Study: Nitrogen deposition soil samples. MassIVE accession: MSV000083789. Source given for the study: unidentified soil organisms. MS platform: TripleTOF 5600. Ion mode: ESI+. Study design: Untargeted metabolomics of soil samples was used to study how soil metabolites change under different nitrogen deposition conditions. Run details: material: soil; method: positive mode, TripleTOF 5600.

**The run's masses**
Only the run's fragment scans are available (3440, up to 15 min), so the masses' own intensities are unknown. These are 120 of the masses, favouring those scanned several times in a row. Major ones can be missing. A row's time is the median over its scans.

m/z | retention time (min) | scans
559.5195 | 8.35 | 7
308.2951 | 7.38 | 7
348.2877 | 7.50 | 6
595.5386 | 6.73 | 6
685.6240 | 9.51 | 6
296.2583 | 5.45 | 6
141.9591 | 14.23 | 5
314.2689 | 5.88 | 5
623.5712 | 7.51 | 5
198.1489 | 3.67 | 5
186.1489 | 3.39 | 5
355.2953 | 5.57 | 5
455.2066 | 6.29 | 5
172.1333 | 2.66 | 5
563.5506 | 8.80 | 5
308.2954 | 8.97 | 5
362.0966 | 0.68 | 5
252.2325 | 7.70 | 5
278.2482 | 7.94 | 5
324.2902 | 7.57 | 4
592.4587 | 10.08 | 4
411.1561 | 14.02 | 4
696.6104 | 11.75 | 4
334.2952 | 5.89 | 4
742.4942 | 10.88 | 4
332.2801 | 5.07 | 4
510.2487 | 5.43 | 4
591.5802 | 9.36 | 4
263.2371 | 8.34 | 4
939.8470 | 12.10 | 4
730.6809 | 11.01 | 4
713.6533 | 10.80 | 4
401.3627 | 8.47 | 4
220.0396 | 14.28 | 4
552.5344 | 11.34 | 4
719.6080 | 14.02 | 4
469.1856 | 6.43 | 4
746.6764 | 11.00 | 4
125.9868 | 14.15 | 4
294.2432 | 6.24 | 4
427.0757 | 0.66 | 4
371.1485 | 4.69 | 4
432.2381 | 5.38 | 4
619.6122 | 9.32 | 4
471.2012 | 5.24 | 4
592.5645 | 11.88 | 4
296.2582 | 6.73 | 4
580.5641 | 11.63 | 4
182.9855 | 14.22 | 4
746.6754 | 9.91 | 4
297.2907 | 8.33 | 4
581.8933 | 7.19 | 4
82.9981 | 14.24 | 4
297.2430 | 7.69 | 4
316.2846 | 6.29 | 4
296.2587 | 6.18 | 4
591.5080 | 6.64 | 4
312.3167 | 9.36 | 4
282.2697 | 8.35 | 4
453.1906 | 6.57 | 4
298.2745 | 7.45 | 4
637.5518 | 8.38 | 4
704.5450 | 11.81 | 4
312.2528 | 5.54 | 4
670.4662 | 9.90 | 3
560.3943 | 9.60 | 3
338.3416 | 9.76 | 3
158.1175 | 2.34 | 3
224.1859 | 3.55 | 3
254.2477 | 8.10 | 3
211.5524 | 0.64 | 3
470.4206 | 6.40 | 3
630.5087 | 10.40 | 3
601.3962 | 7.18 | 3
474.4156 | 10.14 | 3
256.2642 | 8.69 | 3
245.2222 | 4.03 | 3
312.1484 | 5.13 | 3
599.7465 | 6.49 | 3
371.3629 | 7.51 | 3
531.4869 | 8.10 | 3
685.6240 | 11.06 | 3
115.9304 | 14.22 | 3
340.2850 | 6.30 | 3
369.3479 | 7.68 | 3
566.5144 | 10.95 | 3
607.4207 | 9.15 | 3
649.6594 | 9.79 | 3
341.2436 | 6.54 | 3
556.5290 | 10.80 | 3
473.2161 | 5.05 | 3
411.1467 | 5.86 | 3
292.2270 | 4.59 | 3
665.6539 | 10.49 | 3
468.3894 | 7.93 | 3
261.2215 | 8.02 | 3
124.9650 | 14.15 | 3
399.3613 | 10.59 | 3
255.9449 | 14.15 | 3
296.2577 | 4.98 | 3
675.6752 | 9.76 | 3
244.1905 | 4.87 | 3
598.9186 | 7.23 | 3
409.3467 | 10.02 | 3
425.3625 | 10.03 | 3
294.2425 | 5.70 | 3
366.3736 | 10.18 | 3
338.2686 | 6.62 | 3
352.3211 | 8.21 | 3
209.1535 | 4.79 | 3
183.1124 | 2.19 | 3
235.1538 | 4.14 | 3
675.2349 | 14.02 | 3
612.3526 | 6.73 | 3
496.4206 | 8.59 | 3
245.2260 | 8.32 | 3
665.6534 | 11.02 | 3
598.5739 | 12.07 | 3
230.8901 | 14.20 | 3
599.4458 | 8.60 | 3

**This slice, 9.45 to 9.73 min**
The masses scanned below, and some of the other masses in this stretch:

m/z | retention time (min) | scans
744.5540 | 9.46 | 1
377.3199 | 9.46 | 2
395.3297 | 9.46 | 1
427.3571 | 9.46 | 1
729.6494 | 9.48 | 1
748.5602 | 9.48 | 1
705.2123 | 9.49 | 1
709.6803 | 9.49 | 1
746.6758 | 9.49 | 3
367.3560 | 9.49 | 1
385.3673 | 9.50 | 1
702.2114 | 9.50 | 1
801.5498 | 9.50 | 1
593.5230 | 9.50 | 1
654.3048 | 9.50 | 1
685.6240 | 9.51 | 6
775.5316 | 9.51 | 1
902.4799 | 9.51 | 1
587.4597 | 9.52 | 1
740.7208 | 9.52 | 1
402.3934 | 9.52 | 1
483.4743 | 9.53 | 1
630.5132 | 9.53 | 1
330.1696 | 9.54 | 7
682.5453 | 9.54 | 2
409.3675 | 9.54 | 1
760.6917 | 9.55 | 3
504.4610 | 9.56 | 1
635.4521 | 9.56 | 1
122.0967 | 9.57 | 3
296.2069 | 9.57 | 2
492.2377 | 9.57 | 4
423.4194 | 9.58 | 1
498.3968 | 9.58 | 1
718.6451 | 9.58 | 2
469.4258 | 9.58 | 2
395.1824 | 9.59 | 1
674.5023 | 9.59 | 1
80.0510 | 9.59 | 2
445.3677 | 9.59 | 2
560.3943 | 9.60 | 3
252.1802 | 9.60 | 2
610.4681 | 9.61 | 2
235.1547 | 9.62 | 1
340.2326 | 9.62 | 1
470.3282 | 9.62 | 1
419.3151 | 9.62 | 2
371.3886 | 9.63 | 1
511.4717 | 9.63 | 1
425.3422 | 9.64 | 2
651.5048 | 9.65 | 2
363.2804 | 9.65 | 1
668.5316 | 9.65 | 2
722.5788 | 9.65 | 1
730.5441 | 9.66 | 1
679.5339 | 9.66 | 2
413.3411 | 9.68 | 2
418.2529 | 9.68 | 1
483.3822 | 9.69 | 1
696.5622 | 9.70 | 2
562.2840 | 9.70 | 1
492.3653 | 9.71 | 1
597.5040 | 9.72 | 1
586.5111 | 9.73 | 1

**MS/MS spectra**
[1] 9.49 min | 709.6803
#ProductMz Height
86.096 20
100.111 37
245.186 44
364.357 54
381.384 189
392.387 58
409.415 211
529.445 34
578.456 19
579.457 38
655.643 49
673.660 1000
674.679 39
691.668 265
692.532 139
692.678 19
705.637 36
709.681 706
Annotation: Likely formula C44H88N2O4 ([M+H]+, ion C44H89N2O4+). (p = 0.90). Class: Fatty Acyls.
Peak assignments: 245.186 C12H25N2O3+; 364.357 C24H46NO+; 381.384 C24H49N2O+; 392.387 C26H50NO+; 409.415 C26H53N2O+; 673.660 C44H85N2O2+ (loss of 2 H2O); 691.668 C44H87N2O3+ (loss of H2O); 709.681 C44H89N2O4+ (precursor)
Candidates for C44H88N2O4 [M+H]+, with the chance of each: CCCCCCC(O)CCCCCCCCCCC(=O)NCCCCCCCCNC(=O)CCCCCCCCCCC(O)CCCCCC (in silico) 13%; 2-hydroxy-N-[4-(2-hydroxyicosanoylamino)butyl]icosanamide, CCCCCCCCCCCCCCCCCCC(O)C(=O)NCCCCNC(=O)C(O)CCCCCCCCCCCCCCCCCC 4%; CCCCCCCCC(O)CCCCCCCCCCC(=O)NCCCCCCNC(=O)CCCCCCCCCCC(O)CCCCCC (in silico) 3%; other 80%

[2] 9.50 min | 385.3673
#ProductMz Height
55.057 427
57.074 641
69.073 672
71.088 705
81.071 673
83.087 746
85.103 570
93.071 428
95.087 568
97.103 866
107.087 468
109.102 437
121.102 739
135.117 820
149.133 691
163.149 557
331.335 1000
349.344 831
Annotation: Likely formula C24H48O3 ([M+H]+, ion C24H49O3+). (p = 0.90). Class: Fatty Acyls.
Peak assignments: 81.071 C6H9+; 93.071 C7H9+; 95.087 C7H11+; 109.102 C8H13+; 121.102 C9H13+; 135.117 C10H15+; 149.133 C11H17+; 163.149 C12H19+; 331.335 C24H43+ (loss of 3 H2O); 349.344 C24H45O+ (loss of 2 H2O)
Candidates for C24H48O3 [M+H]+, with the chance of each: 24-hydroxytetracosanoate, O=C(O)CCCCCCCCCCCCCCCCCCCCCCCO 19%; 8-hydroxytetracosanoic acid, CCCCCCCCCCCCCCCCC(O)CCCCCCC(=O)O 4%; other 77%

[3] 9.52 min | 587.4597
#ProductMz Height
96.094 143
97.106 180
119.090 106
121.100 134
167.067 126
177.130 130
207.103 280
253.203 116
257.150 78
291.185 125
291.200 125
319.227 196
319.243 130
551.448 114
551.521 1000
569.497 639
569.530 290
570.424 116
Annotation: Unknown.

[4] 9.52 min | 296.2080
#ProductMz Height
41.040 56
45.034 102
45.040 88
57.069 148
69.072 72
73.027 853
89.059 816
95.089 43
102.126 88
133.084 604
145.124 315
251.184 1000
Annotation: Likely formula C13H26O6 ([M+NH4]+, ion C13H30NO6+). (p = 0.89).
Peak assignments: 45.034 C2H5O+; 57.069 C4H9+; 73.027 C3H5O2+; 89.059 C4H9O2+; 145.124 C8H17O2+; 251.184 C12H27O5+ (loss of CH3NO)
Candidates for C13H26O6 [M+NH4]+, with the chance of each: CCCCOCCOCCOCCOCCOC=O (in silico) 22%; other 78%

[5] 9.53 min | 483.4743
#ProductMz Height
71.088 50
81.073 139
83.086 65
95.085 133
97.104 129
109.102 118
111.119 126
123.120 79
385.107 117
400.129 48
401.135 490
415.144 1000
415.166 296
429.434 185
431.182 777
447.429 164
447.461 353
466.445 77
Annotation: Best ion formula, uncertain: C31H63O3+. This scan alone may not settle the call. Much of the strong signal is not assigned to this ion.

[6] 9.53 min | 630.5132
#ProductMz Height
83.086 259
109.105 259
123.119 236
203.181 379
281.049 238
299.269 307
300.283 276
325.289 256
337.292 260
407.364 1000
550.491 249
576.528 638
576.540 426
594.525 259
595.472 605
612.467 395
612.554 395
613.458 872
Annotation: Mass differences fit H2O + NH3 to 595.472. Small ions: 83.086 C6H11+.

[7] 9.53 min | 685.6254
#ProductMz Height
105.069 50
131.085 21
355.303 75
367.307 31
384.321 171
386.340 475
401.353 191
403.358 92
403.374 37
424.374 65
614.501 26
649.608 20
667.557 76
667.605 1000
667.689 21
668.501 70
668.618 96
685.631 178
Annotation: Likely formula C44H80N2O3 ([M+H]+, ion C44H81N2O3+).

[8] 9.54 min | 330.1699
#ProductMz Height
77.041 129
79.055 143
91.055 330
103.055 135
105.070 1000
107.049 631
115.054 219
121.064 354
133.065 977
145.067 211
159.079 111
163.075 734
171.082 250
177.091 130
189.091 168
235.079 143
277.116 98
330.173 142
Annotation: [M+NH4]+ of C19H20O4; a weak lead is c1cc(OCC2CO2)ccc1Cc1ccc(OCC2CO2)cc1 or something close to it. (p = 0.55). Class: Benzene and substituted derivatives.
Peak assignments: 79.055 C6H7+; 91.055 C7H7+; 103.055 C8H7+; 105.070 C8H9+; 107.049 C7H7O+; 115.054 C9H7+; 121.064 C8H9O+; 133.065 C9H9O+; 159.079 C11H11O+; 163.075 C10H11O2+; 171.082 C12H11O+; 177.091 C11H13O2+; 189.091 C12H13O2+; 330.173 C19H24NO4+ (precursor)
Candidates for C19H20O4 [M+NH4]+, with the chance of each: c1cc(OCC2CO2)ccc1Cc1ccc(OCC2CO2)cc1 30%; c1ccc(OCC2CO2)c(Cc2ccccc2OCC2CO2)c1 12%; c1ccc(OCC2CO2)c(Cc2ccc(OCC3CO3)cc2)c1 7%; other 51%

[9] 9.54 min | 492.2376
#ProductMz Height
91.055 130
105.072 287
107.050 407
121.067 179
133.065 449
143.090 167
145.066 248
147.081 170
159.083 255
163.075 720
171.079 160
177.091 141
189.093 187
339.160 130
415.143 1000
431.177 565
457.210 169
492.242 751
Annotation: Composition C29H34NO6+; not identified further.

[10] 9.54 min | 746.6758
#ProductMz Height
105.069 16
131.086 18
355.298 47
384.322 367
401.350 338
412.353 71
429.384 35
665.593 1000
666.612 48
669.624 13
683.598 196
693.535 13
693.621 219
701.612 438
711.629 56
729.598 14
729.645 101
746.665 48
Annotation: Best ion formula, uncertain: C46H88N3O4+. This ion alone may not settle the call. (p = 0.67).
Peak assignments: 384.322 C21H42N3O3+; 412.353 C23H46N3O3+; 665.593 C44H77N2O2+; 666.612 C40H80N3O4+ (loss of C6H8); 729.645 C46H85N2O4+ (loss of NH3)

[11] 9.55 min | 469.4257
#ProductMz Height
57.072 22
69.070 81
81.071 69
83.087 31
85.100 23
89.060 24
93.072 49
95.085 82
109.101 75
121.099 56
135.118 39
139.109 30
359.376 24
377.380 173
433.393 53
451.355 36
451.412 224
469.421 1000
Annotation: Likely the lipid MG 26:1 (C29H56O4, [M+H]+). (p = 0.75).
Peak assignments: 69.070 C5H9+; 81.071 C6H9+; 85.100 C6H13+; 95.085 C7H11+; 109.101 C8H13+; 135.118 C10H15+; 377.380 C26H49O+ (loss of C3H8O3); 451.412 C29H55O3+ (loss of H2O); 469.421 C29H57O4+ (precursor)

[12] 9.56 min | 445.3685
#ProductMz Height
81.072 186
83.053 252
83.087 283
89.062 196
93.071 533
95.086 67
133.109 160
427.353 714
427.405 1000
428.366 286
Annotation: Best ion formula, uncertain: C29H49O3+. This ion alone may not settle the call.

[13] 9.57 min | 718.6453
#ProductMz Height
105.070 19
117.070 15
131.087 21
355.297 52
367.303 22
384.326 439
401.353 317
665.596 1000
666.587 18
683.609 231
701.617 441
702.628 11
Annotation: Likely formula C44H80N2O4 ([M+NH4]+, ion C44H84N3O4+). (p = 0.72).
Peak assignments: 401.353 C26H45N2O+; 665.596 C44H77N2O2+ (loss of 2 H2O + NH3); 683.609 C44H79N2O3+ (loss of H2O + NH3); 701.617 C44H81N2O4+ (loss of NH3)

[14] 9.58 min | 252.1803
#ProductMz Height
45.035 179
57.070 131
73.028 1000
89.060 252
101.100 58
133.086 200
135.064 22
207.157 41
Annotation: [M+NH4]+ of C11H22O5; best candidate, uncertain: 2-[2-(2-butoxyethoxy)ethoxy]ethyl formate, CCCCOCCOCCOCCOC=O. (p = 0.52). Class: Carboxylic acids and derivatives.
Peak assignments: 57.070 C4H9+; 73.028 C3H5O2+; 89.060 C4H9O2+; 133.086 C6H13O3+
Candidates for C11H22O5 [M+NH4]+, with the chance of each: 2-[2-(2-butoxyethoxy)ethoxy]ethyl formate, CCCCOCCOCCOCCOC=O 52%; other 48%

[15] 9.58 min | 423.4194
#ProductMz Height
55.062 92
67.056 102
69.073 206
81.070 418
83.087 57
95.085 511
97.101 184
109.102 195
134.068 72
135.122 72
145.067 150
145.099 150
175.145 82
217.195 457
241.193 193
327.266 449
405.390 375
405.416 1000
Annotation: Best ion formula, uncertain: C28H55O2+. This scan alone may not settle the call.

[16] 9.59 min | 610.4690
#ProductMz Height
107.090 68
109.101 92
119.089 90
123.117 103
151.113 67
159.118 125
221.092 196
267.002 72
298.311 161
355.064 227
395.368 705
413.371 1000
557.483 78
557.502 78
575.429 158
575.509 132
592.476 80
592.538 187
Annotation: Best ion formula, uncertain: C35H64NO7+.

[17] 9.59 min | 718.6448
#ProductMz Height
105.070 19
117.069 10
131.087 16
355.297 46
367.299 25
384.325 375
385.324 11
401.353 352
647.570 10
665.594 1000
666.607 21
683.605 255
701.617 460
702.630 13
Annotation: Likely formula C44H80N2O4 ([M+NH4]+, ion C44H84N3O4+). (p = 0.72).
Peak assignments: 401.353 C26H45N2O+; 665.594 C44H77N2O2+ (loss of 2 H2O + NH3); 683.605 C44H79N2O3+ (loss of H2O + NH3); 701.617 C44H81N2O4+ (loss of NH3)

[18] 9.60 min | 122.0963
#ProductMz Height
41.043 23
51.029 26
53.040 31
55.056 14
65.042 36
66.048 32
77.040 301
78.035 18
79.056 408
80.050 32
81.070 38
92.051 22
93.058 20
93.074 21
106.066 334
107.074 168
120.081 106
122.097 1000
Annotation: Likely formula C8H11N ([M+H]+, ion C8H12N+). (p = 0.86).
Peak assignments: 78.035 C5H4N+ (loss of C3H8); 79.056 C6H7+ (loss of C2H5N); 80.050 C5H6N+ (loss of C3H6); 81.070 C6H9+ (loss of C2H3N); 92.051 C6H6N+ (loss of C2H6); 106.066 C7H8N+ (loss of CH4); 122.097 C8H12N+ (precursor)
Candidates for C8H11N [M+H]+, with the chance of each: 2,4,6-Trimethylpyridine, Cc1cc(C)nc(C)c1 10%; 3,5-Xylidine, Cc1cc(C)cc(N)c1 4%; 2,3-Xylidine, Cc1cccc(N)c1C 3%; 2,4-Dimethylaniline, Cc1ccc(N)c(C)c1 3%; other 80%

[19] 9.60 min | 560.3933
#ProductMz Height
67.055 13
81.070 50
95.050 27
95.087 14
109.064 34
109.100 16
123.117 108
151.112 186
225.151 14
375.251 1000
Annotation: Level 3: TG 30:6 | C33H50O6 | [M+NH4]+.
Peak assignments: 81.070 C6H9+; 123.117 C9H15+; 151.112 C10H15O+; 375.251 C23H35O4+

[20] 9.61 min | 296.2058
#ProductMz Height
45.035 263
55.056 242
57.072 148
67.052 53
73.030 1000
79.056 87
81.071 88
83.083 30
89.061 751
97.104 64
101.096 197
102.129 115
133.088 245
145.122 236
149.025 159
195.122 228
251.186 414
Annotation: Composition C13H30NO6+; not identified further. (p = 0.93).
Peak assignments: 45.035 C2H5O+; 81.071 C6H9+; 89.061 C4H9O2+; 101.096 C6H13O+; 145.122 C8H17O2+; 195.122 C8H19O5+; 251.186 C12H27O5+ (loss of CH3NO)

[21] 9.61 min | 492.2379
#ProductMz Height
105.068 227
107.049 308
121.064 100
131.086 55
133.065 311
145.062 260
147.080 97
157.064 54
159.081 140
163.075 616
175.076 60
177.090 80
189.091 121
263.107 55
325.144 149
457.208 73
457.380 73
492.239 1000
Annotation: Likely formula C29H30O6 ([M+NH4]+, ion C29H34NO6+). (p = 0.95).
Peak assignments: 105.068 C8H9+; 107.049 C7H7O+; 121.064 C8H9O+; 131.086 C10H11+; 133.065 C9H9O+; 147.080 C10H11O+; 157.064 C11H9O+; 159.081 C11H11O+; 163.075 C10H11O2+; 175.076 C11H11O2+; 177.090 C11H13O2+; 189.091 C12H13O2+; 263.107 C18H15O2+; 325.144 C20H21O4+; 492.239 C29H34NO6+ (precursor)
Candidates for C29H30O6 [M+NH4]+, with the chance of each: c1ccc(OCC2CO2)c(Cc2cccc(Cc3ccccc3OCC3CO3)c2OCC2CO2)c1 9%; CC(c1ccc(OCC2CO2)cc1)(c1ccc(OCC2CO2)cc1)c1ccc(OCC2CO2)cc1 6%; c1cc(OCC2CO2)ccc1Cc1ccc(Cc2ccc(OCC3CO3)cc2)c(OCC2CO2)c1 4%; other 81%

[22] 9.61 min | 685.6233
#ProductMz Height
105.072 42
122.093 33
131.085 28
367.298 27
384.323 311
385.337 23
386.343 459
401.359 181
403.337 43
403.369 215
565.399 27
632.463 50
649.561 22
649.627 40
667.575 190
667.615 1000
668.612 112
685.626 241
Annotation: Likely formula C44H80N2O3 ([M+H]+, ion C44H81N2O3+). (p = 0.86). Class: Fatty Acyls.
Peak assignments: 386.343 C26H44NO+; 403.369 C26H47N2O+; 667.615 C44H79N2O2+ (loss of H2O); 685.626 C44H81N2O3+ (precursor)
Candidates for C44H80N2O3 [M+H]+, with the chance of each: CCCCCCCCCCCCCCCCCC(=O)NCc1cccc(CNC(=O)CCCCCCCCCCC(O)CCCCCC)c1 23%; CCCCCCCCCCCCCCCCCC(=O)NCc1cccc(CNC(=O)CCCCCCCCCCCCCCCCCO)c1 (in silico) 3%; other 74%

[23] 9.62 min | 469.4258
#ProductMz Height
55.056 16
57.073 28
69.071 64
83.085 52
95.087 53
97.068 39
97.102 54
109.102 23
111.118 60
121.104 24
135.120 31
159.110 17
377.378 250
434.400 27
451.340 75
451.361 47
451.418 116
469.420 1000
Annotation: Mass differences fit H2O to 451.418. Tentative formulas, best first: C29H57O4+ 0.91. If right, neutral C29H56O4, [M+H]+. Under C29H57O4+: assigned ions: 451.418 C29H55O3+, 377.378 C26H49O+, 111.118 C8H15+, 109.102 C8H13+, 97.102 C7H13+, 95.087 C7H11+, 83.085 C6H11+, 69.071 C5H9+.

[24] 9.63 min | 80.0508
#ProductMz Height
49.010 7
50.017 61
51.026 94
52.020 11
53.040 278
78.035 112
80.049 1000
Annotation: Composition C5H6N+; not identified further.

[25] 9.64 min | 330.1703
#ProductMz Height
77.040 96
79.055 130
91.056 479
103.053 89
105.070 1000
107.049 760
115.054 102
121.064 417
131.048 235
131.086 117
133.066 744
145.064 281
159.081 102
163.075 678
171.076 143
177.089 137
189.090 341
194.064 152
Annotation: [M+NH4]+ of C19H20O4; a weak lead is c1cc(OCC2CO2)ccc1Cc1ccc(OCC2CO2)cc1 or something close to it. (p = 0.56). Class: Benzene and substituted derivatives.
Peak assignments: 77.040 C6H5+; 79.055 C6H7+; 103.053 C8H7+; 105.070 C8H9+; 107.049 C7H7O+; 115.054 C9H7+; 121.064 C8H9O+; 131.048 C9H7O+; 131.086 C10H11+; 133.066 C9H9O+; 145.064 C10H9O+; 159.081 C11H11O+; 163.075 C10H11O2+; 177.089 C11H13O2+; 189.090 C12H13O2+
Candidates for C19H20O4 [M+NH4]+, with the chance of each: c1cc(OCC2CO2)ccc1Cc1ccc(OCC2CO2)cc1 30%; c1ccc(OCC2CO2)c(Cc2ccccc2OCC2CO2)c1 12%; c1ccc(OCC2CO2)c(Cc2ccc(OCC3CO3)cc2)c1 7%; other 51%

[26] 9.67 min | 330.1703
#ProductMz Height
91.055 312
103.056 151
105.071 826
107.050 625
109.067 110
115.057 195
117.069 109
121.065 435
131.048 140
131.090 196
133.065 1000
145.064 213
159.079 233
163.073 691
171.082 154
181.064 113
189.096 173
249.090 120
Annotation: [M+NH4]+ of C19H20O4; a weak lead is c1cc(OCC2CO2)ccc1Cc1ccc(OCC2CO2)cc1 or something close to it. (p = 0.56). Class: Benzene and substituted derivatives.
Peak assignments: 91.055 C7H7+; 105.071 C8H9+; 107.050 C7H7O+; 117.069 C9H9+; 121.065 C8H9O+; 131.048 C9H7O+; 133.065 C9H9O+; 145.064 C10H9O+; 159.079 C11H11O+; 171.082 C12H11O+; 181.064 C13H9O+; 249.090 C17H13O2+
Candidates for C19H20O4 [M+NH4]+, with the chance of each: c1cc(OCC2CO2)ccc1Cc1ccc(OCC2CO2)cc1 30%; c1ccc(OCC2CO2)c(Cc2ccccc2OCC2CO2)c1 12%; c1ccc(OCC2CO2)c(Cc2ccc(OCC3CO3)cc2)c1 7%; other 51%

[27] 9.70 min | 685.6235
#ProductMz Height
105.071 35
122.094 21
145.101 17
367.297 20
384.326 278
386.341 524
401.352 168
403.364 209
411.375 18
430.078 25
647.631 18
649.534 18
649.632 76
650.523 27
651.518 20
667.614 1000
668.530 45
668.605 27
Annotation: Likely formula C44H80N2O3 ([M+H]+, ion C44H81N2O3+). (p = 0.87). Class: Fatty Acyls.
Peak assignments: 384.326 C26H42NO+; 386.341 C26H44NO+; 401.352 C26H45N2O+; 667.614 C44H79N2O2+ (loss of H2O)
Candidates for C44H80N2O3 [M+H]+, with the chance of each: CCCCCCCCCCCCCCCCCC(=O)NCc1cccc(CNC(=O)CCCCCCCCCCC(O)CCCCCC)c1 23%; CCCCCCCCCCCCCCCCCC(=O)NCc1cccc(CNC(=O)CCCCCCCCCCCCCCCCCO)c1 (in silico) 3%; other 74%

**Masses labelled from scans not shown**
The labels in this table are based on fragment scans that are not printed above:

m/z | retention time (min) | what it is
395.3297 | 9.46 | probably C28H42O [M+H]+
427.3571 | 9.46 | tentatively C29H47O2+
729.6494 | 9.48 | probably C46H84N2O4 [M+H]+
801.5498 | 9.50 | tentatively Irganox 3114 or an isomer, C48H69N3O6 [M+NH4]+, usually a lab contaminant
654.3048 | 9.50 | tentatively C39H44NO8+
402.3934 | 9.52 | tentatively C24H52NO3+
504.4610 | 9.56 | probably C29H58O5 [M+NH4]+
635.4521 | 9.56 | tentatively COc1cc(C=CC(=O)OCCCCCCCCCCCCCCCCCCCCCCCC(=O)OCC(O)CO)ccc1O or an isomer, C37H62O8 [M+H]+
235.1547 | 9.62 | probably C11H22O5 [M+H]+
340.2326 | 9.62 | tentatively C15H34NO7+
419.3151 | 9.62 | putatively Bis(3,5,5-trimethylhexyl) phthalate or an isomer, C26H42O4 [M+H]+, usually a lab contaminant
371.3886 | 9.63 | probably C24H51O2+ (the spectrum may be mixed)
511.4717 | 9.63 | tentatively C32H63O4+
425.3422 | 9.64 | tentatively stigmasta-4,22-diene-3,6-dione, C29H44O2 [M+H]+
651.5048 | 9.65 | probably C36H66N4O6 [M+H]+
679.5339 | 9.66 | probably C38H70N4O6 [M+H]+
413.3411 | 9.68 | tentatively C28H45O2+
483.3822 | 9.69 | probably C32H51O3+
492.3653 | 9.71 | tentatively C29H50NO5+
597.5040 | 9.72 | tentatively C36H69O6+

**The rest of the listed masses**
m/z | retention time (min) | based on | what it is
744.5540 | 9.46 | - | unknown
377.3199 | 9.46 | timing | probably [M+H-H2O]+ of the molecule that gives 395.3297 (C28H42O)
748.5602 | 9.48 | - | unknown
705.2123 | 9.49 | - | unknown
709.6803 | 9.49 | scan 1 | probably C44H88N2O4 [M+H]+
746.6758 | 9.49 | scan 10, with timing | probably [M+NH4]+ of the molecule that gives 729.6494 (C46H84N2O4)
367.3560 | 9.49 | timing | probably [M+H-H2O]+ of the molecule that gives 385.3673 (C24H48O3)
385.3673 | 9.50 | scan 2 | probably C24H48O3 [M+H]+
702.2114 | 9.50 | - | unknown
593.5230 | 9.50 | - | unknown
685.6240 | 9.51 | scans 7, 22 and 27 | probably C44H80N2O3 [M+H]+
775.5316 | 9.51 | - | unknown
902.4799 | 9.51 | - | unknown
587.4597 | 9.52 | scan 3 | unknown
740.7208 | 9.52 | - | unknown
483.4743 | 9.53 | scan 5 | tentatively C31H63O3+ (the spectrum may be mixed)
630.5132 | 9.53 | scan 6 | unknown
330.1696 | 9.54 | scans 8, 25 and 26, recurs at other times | tentatively c1cc(OCC2CO2)ccc1Cc1ccc(OCC2CO2)cc1 or an isomer, C19H20O4 [M+NH4]+, usually a lab contaminant (perhaps background, or a peak's tail)
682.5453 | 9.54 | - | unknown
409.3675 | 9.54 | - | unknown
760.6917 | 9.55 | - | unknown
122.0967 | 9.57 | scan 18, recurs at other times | probably C8H11N [M+H]+ (perhaps background, or a peak's tail)
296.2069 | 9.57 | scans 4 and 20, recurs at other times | probably C13H26O6 [M+NH4]+ (perhaps background, or a peak's tail)
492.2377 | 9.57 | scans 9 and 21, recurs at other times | probably C29H30O6 [M+NH4]+ (perhaps background, or a peak's tail)
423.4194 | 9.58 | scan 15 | tentatively C28H55O2+
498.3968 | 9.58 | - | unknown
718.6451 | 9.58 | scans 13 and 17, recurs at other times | probably C44H80N2O4 [M+NH4]+ (perhaps background, or a peak's tail)
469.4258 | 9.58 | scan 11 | likely MG 26:1, C29H56O4 [M+H]+
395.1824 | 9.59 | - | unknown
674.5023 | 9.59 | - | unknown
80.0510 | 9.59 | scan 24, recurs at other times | probably C5H6N+ (perhaps background, or a peak's tail)
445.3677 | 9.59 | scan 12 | tentatively C29H49O3+
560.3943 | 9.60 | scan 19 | TG 30:6, C33H50O6 [M+NH4]+
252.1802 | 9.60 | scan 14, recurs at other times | tentatively 2-[2-(2-butoxyethoxy)ethoxy]ethyl formate, C11H22O5 [M+NH4]+, usually a lab contaminant (perhaps background, or a peak's tail)
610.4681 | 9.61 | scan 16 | tentatively C35H64NO7+
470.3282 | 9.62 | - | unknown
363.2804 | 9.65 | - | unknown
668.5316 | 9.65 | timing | probably [M+NH4]+ of the molecule that gives 651.5048 (C36H66N4O6)
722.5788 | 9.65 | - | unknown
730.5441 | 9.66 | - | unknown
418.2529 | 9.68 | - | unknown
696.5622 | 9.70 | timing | probably [M+NH4]+ of the molecule that gives 679.5339 (C38H70N4O6)
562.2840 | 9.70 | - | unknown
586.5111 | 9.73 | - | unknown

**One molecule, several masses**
- At 9.46 min, 2 masses probably come from one molecule, C28H42O: 395.3297 [M+H]+ and 377.3199 [M+H-H2O]+.
- At 9.48 min, 2 masses probably come from one molecule, C46H84N2O4: 729.6494 [M+H]+ and 746.6758 [M+NH4]+.
- At 9.50 min, 2 masses probably come from one molecule, C24H48O3: 385.3673 [M+H]+ and 367.3560 [M+H-H2O]+.
- At 9.65 min, 2 masses probably come from one molecule, C36H66N4O6: 651.5048 [M+H]+ and 668.5316 [M+NH4]+.
- At 9.66 min, 2 masses probably come from one molecule, C38H70N4O6: 679.5339 [M+H]+ and 696.5622 [M+NH4]+.